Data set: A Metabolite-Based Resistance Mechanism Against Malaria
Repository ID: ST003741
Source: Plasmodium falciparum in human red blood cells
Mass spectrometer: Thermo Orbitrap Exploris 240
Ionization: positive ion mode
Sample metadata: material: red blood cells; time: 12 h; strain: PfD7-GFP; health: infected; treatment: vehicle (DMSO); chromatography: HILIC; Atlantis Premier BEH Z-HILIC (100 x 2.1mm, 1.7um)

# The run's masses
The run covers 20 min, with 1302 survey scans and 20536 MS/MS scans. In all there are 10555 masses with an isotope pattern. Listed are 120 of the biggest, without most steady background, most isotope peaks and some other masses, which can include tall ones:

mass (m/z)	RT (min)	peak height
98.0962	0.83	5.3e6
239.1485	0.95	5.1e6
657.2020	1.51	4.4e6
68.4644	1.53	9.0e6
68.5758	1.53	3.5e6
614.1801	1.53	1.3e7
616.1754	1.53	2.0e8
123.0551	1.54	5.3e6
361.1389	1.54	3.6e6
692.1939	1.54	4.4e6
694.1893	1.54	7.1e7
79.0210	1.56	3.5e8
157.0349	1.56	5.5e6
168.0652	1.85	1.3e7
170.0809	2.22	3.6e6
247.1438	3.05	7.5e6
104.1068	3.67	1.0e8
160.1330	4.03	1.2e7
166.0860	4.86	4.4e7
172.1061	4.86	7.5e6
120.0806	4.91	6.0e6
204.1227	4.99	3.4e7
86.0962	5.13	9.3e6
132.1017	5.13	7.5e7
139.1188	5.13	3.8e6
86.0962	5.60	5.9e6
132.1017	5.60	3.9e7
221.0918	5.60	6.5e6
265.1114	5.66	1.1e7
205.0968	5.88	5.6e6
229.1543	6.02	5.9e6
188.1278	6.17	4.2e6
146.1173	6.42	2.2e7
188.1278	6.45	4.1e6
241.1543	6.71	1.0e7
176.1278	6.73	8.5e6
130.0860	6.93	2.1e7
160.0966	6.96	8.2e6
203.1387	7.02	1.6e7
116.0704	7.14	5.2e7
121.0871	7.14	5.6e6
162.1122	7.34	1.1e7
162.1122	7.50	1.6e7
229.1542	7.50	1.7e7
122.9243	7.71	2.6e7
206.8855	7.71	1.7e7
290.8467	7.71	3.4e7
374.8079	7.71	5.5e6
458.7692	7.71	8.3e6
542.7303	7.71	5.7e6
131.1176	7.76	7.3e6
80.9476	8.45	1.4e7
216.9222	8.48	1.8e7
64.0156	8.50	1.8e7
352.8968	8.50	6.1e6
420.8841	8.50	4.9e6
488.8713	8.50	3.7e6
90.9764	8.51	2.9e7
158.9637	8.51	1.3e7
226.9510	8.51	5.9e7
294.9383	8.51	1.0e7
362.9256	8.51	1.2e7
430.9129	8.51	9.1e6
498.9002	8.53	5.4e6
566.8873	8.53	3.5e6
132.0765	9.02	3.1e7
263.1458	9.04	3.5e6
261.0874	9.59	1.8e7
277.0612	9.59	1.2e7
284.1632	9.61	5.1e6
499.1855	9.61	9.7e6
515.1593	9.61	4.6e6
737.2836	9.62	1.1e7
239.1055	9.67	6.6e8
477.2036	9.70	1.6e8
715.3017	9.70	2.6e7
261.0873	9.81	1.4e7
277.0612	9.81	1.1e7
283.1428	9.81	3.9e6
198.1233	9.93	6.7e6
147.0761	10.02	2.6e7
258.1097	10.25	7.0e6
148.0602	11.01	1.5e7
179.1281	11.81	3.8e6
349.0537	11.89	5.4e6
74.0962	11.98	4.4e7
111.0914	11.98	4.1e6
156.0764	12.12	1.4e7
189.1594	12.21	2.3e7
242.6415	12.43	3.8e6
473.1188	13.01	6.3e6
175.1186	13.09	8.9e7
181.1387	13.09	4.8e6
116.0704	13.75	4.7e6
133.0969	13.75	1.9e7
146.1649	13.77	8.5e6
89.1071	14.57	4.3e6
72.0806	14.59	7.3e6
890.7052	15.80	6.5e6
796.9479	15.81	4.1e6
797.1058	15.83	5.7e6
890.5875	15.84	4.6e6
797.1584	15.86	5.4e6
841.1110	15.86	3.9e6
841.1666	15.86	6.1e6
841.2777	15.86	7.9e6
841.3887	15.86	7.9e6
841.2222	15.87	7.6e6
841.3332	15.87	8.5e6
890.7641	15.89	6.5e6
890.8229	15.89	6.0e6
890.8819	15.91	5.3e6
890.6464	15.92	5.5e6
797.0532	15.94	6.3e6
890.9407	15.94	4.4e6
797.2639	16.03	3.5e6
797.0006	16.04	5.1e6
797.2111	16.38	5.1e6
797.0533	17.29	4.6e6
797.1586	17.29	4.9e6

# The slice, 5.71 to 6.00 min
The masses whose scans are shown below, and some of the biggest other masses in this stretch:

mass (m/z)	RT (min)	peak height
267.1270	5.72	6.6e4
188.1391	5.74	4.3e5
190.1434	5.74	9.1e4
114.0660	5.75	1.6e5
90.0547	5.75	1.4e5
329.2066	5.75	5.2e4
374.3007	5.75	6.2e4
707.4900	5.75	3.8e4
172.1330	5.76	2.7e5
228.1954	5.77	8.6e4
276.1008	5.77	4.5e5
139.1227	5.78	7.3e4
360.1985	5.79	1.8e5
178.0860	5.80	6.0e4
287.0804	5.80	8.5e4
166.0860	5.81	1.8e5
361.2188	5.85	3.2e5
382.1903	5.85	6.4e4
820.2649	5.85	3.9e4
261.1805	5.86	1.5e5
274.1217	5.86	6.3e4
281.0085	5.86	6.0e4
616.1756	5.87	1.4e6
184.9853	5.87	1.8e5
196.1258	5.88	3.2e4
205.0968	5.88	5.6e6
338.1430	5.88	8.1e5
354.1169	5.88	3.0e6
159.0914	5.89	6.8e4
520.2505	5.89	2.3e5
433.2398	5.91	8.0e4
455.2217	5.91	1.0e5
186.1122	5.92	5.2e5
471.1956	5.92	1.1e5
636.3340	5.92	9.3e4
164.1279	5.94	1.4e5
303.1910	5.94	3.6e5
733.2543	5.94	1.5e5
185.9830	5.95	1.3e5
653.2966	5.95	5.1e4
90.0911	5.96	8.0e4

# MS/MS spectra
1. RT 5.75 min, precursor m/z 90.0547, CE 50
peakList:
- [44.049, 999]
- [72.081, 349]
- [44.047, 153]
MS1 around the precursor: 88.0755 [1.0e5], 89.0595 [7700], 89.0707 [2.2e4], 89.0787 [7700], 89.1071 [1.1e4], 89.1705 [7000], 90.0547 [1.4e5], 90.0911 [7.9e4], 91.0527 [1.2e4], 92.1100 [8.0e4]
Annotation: C3H8NO2+; most likely C3H7NO2 as [M+H]+. No structure assigned.
Structure candidates for C3H7NO2 [M+H]+, most likely first: Methylglycinate, COC(=O)CN, p=0.12; none of these, p=0.88
Annotated peaks: m/z 44.049 C2H6N+ (CH2O2 lost)

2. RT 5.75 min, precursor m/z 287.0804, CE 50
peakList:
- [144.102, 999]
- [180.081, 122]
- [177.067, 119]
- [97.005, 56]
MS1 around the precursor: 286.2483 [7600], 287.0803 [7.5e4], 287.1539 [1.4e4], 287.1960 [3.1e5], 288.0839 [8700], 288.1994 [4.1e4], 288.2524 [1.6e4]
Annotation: Tentative composition C9H21O6P2+. A better scan would help confirm this. Much of the strong signal is not assigned to this ion. The spectrum may be mixed.

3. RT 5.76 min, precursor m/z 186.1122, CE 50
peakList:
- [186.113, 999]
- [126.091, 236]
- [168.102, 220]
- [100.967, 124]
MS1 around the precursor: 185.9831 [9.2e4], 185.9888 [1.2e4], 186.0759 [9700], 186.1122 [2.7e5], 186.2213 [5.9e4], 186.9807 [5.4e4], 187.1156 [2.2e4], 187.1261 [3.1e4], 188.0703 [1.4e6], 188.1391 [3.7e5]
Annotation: C9H16NO3+; most likely C9H15NO3 as [M+H]+. No structure assigned.
Structure candidates for C9H15NO3 [M+H]+, most likely first: Ecgonine, CN1C2CCC1C(C(=O)O)C(O)C2, p=0.37; Bao gong teng A, CC(=O)OC1CC2NC1CCC2O, p=0.05; 3-(2-oxoazepan-1-yl)propanoic acid, O=C(O)CCN1CCCCCC1=O, p=0.03; none of these, p=0.55
Annotated peaks: m/z 126.091 C7H12NO+ (C2H4O2 lost); m/z 168.102 C9H14NO2+ (H2O lost); m/z 186.113 C9H16NO3+ (precursor)

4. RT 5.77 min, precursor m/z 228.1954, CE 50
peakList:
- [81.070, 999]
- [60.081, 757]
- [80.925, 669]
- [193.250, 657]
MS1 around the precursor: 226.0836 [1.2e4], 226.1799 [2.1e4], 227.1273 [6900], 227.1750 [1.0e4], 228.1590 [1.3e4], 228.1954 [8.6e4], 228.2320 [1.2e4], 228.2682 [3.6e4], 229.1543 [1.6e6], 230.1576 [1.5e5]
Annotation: C13H26NO2+; most likely C13H25NO2 as [M+H]+. No structure assigned.
Annotated peaks: m/z 60.081 C3H10N+ (C10H16O2 lost); m/z 81.070 C6H9+ (C7H17NO2 lost)

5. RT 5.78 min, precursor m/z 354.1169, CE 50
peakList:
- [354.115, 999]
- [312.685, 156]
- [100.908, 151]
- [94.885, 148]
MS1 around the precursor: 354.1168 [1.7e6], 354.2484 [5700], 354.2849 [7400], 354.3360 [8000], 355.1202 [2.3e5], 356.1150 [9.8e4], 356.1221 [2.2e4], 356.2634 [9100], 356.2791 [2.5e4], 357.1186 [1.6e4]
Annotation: The ion is C12H21KN5O5+. This ion alone may not settle the call.

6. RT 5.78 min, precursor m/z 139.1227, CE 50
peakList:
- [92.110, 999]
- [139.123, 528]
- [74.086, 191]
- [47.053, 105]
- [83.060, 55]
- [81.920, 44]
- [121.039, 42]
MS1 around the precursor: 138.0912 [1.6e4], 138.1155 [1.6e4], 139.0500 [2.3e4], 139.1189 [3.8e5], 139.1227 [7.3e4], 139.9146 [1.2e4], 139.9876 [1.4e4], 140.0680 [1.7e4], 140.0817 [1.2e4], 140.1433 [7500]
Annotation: The ion is C8H15N2+. A better scan would help confirm this. Much of the strong signal is not assigned to this ion. The spectrum may be mixed.

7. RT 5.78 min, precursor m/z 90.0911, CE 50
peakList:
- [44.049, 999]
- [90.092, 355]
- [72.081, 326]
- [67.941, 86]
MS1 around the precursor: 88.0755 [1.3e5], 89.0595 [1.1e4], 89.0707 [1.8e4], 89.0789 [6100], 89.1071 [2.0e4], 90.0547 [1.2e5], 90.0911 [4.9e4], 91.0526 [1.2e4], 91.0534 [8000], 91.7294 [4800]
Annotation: C4H12NO+; most likely C4H11NO as [M+H]+. No structure assigned. The spectrum may be mixed.
Structure candidates for C4H11NO [M+H]+, most likely first: Dimethylethanolamine, CN(C)CCO, p=0.41; 2-(ethylamino)ethanol, CCNCCO, p=0.09; none of these, p=0.50
Annotated peaks: m/z 44.049 C2H6N+ (C2H6O lost); m/z 72.081 C4H10N+ (H2O lost); m/z 90.092 C4H12NO+ (precursor)

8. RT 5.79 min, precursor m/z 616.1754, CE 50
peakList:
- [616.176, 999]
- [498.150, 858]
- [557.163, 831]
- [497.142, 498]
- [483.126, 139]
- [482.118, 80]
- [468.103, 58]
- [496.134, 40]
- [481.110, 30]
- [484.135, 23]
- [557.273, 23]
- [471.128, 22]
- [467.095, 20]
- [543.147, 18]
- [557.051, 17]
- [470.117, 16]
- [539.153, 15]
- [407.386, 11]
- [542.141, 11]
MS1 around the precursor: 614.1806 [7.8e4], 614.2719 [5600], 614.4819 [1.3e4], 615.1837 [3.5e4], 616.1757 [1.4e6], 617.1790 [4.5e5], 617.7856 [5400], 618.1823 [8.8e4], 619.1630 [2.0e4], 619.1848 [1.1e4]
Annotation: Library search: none. Formula candidates: C24H36NNaO14P+ 0.28.

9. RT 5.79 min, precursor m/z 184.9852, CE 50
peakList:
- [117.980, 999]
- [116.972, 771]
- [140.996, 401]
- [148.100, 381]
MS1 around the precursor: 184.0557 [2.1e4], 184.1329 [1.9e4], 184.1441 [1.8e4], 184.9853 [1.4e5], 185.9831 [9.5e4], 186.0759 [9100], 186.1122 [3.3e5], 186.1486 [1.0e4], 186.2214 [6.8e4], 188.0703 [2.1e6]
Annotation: Likely inorganic or metal-containing ion.

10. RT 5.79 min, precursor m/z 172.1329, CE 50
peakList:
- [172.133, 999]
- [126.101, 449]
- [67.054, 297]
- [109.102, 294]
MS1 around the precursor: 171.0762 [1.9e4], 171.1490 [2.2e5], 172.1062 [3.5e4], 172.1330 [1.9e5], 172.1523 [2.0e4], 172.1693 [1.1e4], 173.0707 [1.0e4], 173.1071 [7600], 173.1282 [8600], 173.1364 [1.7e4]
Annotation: The ion is C9H18NO2+. Class: Carboxylic acids and derivatives.
Annotated peaks: m/z 67.054 C5H7+ (C4H11NO2 lost); m/z 109.102 C8H13+ (CH5NO2 lost); m/z 172.133 C9H18NO2+ (precursor)

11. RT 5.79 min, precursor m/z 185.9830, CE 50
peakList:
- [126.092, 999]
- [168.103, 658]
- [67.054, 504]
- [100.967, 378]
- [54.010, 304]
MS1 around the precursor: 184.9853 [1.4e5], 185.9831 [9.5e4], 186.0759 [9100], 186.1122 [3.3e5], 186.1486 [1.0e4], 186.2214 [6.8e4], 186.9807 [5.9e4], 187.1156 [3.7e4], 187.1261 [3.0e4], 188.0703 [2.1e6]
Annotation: Likely inorganic or metal-containing ion. A better scan would help confirm this. The spectrum may be mixed.

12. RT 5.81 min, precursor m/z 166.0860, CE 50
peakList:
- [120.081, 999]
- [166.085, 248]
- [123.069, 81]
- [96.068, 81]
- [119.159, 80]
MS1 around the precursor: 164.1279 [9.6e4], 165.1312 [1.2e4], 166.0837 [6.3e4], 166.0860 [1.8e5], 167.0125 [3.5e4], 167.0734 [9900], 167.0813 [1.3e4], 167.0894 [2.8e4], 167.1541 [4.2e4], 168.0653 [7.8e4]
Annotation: C9H12NO2+; most likely C9H11NO2 as [M+H]+. No structure assigned.
Structure candidates for C9H11NO2 [M+H]+, most likely first: Phenylalanine, NC(Cc1ccccc1)C(=O)O, p=0.14; none of these, p=0.86
Annotated peaks: m/z 120.081 C8H10N+ (CH2O2 lost); m/z 166.085 C9H12NO2+ (precursor)

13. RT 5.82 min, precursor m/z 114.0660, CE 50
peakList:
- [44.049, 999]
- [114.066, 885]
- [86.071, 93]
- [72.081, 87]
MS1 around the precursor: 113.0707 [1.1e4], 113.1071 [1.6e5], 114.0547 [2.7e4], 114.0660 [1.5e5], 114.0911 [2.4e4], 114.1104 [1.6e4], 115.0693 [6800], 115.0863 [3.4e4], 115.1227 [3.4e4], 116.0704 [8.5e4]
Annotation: [M+H]+ of C4H7N3O, probably Creatinine, CN1CC(=O)NC1=N. Class: Carboxylic acids and derivatives.
Structure candidates for C4H7N3O [M+H]+, most likely first: Creatinine, CN1CC(=O)NC1=N, p=0.87; none of these, p=0.13
Annotated peaks: m/z 44.049 C2H6N+ (C2H2N2O lost); m/z 86.071 C3H8N3+ (CO lost); m/z 114.066 C4H8N3O+ (precursor)

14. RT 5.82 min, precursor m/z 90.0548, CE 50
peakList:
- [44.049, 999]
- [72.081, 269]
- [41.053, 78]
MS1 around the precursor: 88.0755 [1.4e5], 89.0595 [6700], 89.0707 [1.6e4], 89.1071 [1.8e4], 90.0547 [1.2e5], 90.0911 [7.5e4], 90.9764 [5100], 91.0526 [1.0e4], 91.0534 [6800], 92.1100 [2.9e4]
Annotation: C3H8NO2+; most likely C3H7NO2 as [M+H]+. No structure assigned.
Annotated peaks: m/z 44.049 C2H6N+ (CH2O2 lost)

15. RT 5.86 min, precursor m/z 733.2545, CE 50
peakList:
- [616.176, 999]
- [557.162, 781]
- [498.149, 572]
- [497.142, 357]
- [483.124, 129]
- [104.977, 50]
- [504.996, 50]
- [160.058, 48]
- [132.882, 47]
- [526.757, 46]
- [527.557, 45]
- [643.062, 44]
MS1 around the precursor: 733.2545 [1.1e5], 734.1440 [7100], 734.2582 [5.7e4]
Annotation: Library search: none. Formula candidates: C43H39F2N2O5S+ 0.14.

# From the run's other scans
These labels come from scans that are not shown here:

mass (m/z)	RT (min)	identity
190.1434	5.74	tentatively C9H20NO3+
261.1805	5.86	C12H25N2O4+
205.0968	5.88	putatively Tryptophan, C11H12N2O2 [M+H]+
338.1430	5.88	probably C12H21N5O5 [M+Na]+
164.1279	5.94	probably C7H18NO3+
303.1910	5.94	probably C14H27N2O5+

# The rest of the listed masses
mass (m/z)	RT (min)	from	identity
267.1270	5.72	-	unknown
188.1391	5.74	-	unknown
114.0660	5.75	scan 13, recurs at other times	likely Creatinine, C4H7N3O [M+H]+ (perhaps background, or a peak's tail)
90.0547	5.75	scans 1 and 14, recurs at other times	probably C3H7NO2 [M+H]+ (perhaps background, or a peak's tail)
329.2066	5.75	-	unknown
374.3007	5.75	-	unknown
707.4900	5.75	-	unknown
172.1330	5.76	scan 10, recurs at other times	C9H18NO2+ (perhaps background, or a peak's tail)
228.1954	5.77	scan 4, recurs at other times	probably C13H25NO2 [M+H]+ (perhaps background, or a peak's tail)
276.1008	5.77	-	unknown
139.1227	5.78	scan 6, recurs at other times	probably C8H15N2+ (the spectrum may be mixed) (perhaps background, or a peak's tail)
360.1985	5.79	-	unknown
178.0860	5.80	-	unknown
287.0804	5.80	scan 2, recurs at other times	tentatively C9H21O6P2+ (the spectrum may be mixed) (perhaps background, or a peak's tail)
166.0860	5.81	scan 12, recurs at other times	probably C9H11NO2 [M+H]+ (perhaps background, or a peak's tail)
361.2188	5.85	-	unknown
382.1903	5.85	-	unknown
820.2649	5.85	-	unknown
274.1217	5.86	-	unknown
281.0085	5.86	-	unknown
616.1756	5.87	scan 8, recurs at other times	unknown (perhaps background, or a peak's tail)
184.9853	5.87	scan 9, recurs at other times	probably an inorganic or metal-containing ion (perhaps background, or a peak's tail)
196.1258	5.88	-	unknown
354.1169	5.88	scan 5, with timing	probably [M+K]+ of the molecule that gives 338.1430 (C12H21N5O5)
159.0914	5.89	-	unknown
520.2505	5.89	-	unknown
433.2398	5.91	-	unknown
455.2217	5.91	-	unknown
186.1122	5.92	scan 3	probably C9H15NO3 [M+H]+
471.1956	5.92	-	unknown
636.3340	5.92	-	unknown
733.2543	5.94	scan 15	unknown
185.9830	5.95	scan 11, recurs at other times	probably an inorganic or metal-containing ion (perhaps background, or a peak's tail)
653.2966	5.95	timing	probably [2M+Na]+ of the molecule that gives 338.1430 (C12H21N5O5)
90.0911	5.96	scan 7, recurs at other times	probably C4H11NO [M+H]+ (the spectrum may be mixed) (perhaps background, or a peak's tail)

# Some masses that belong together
- At 5.88 min, 3 masses probably come from one molecule, C12H21N5O5: 338.1430 [M+Na]+, 354.1169 [M+K]+ and 653.2966 [2M+Na]+.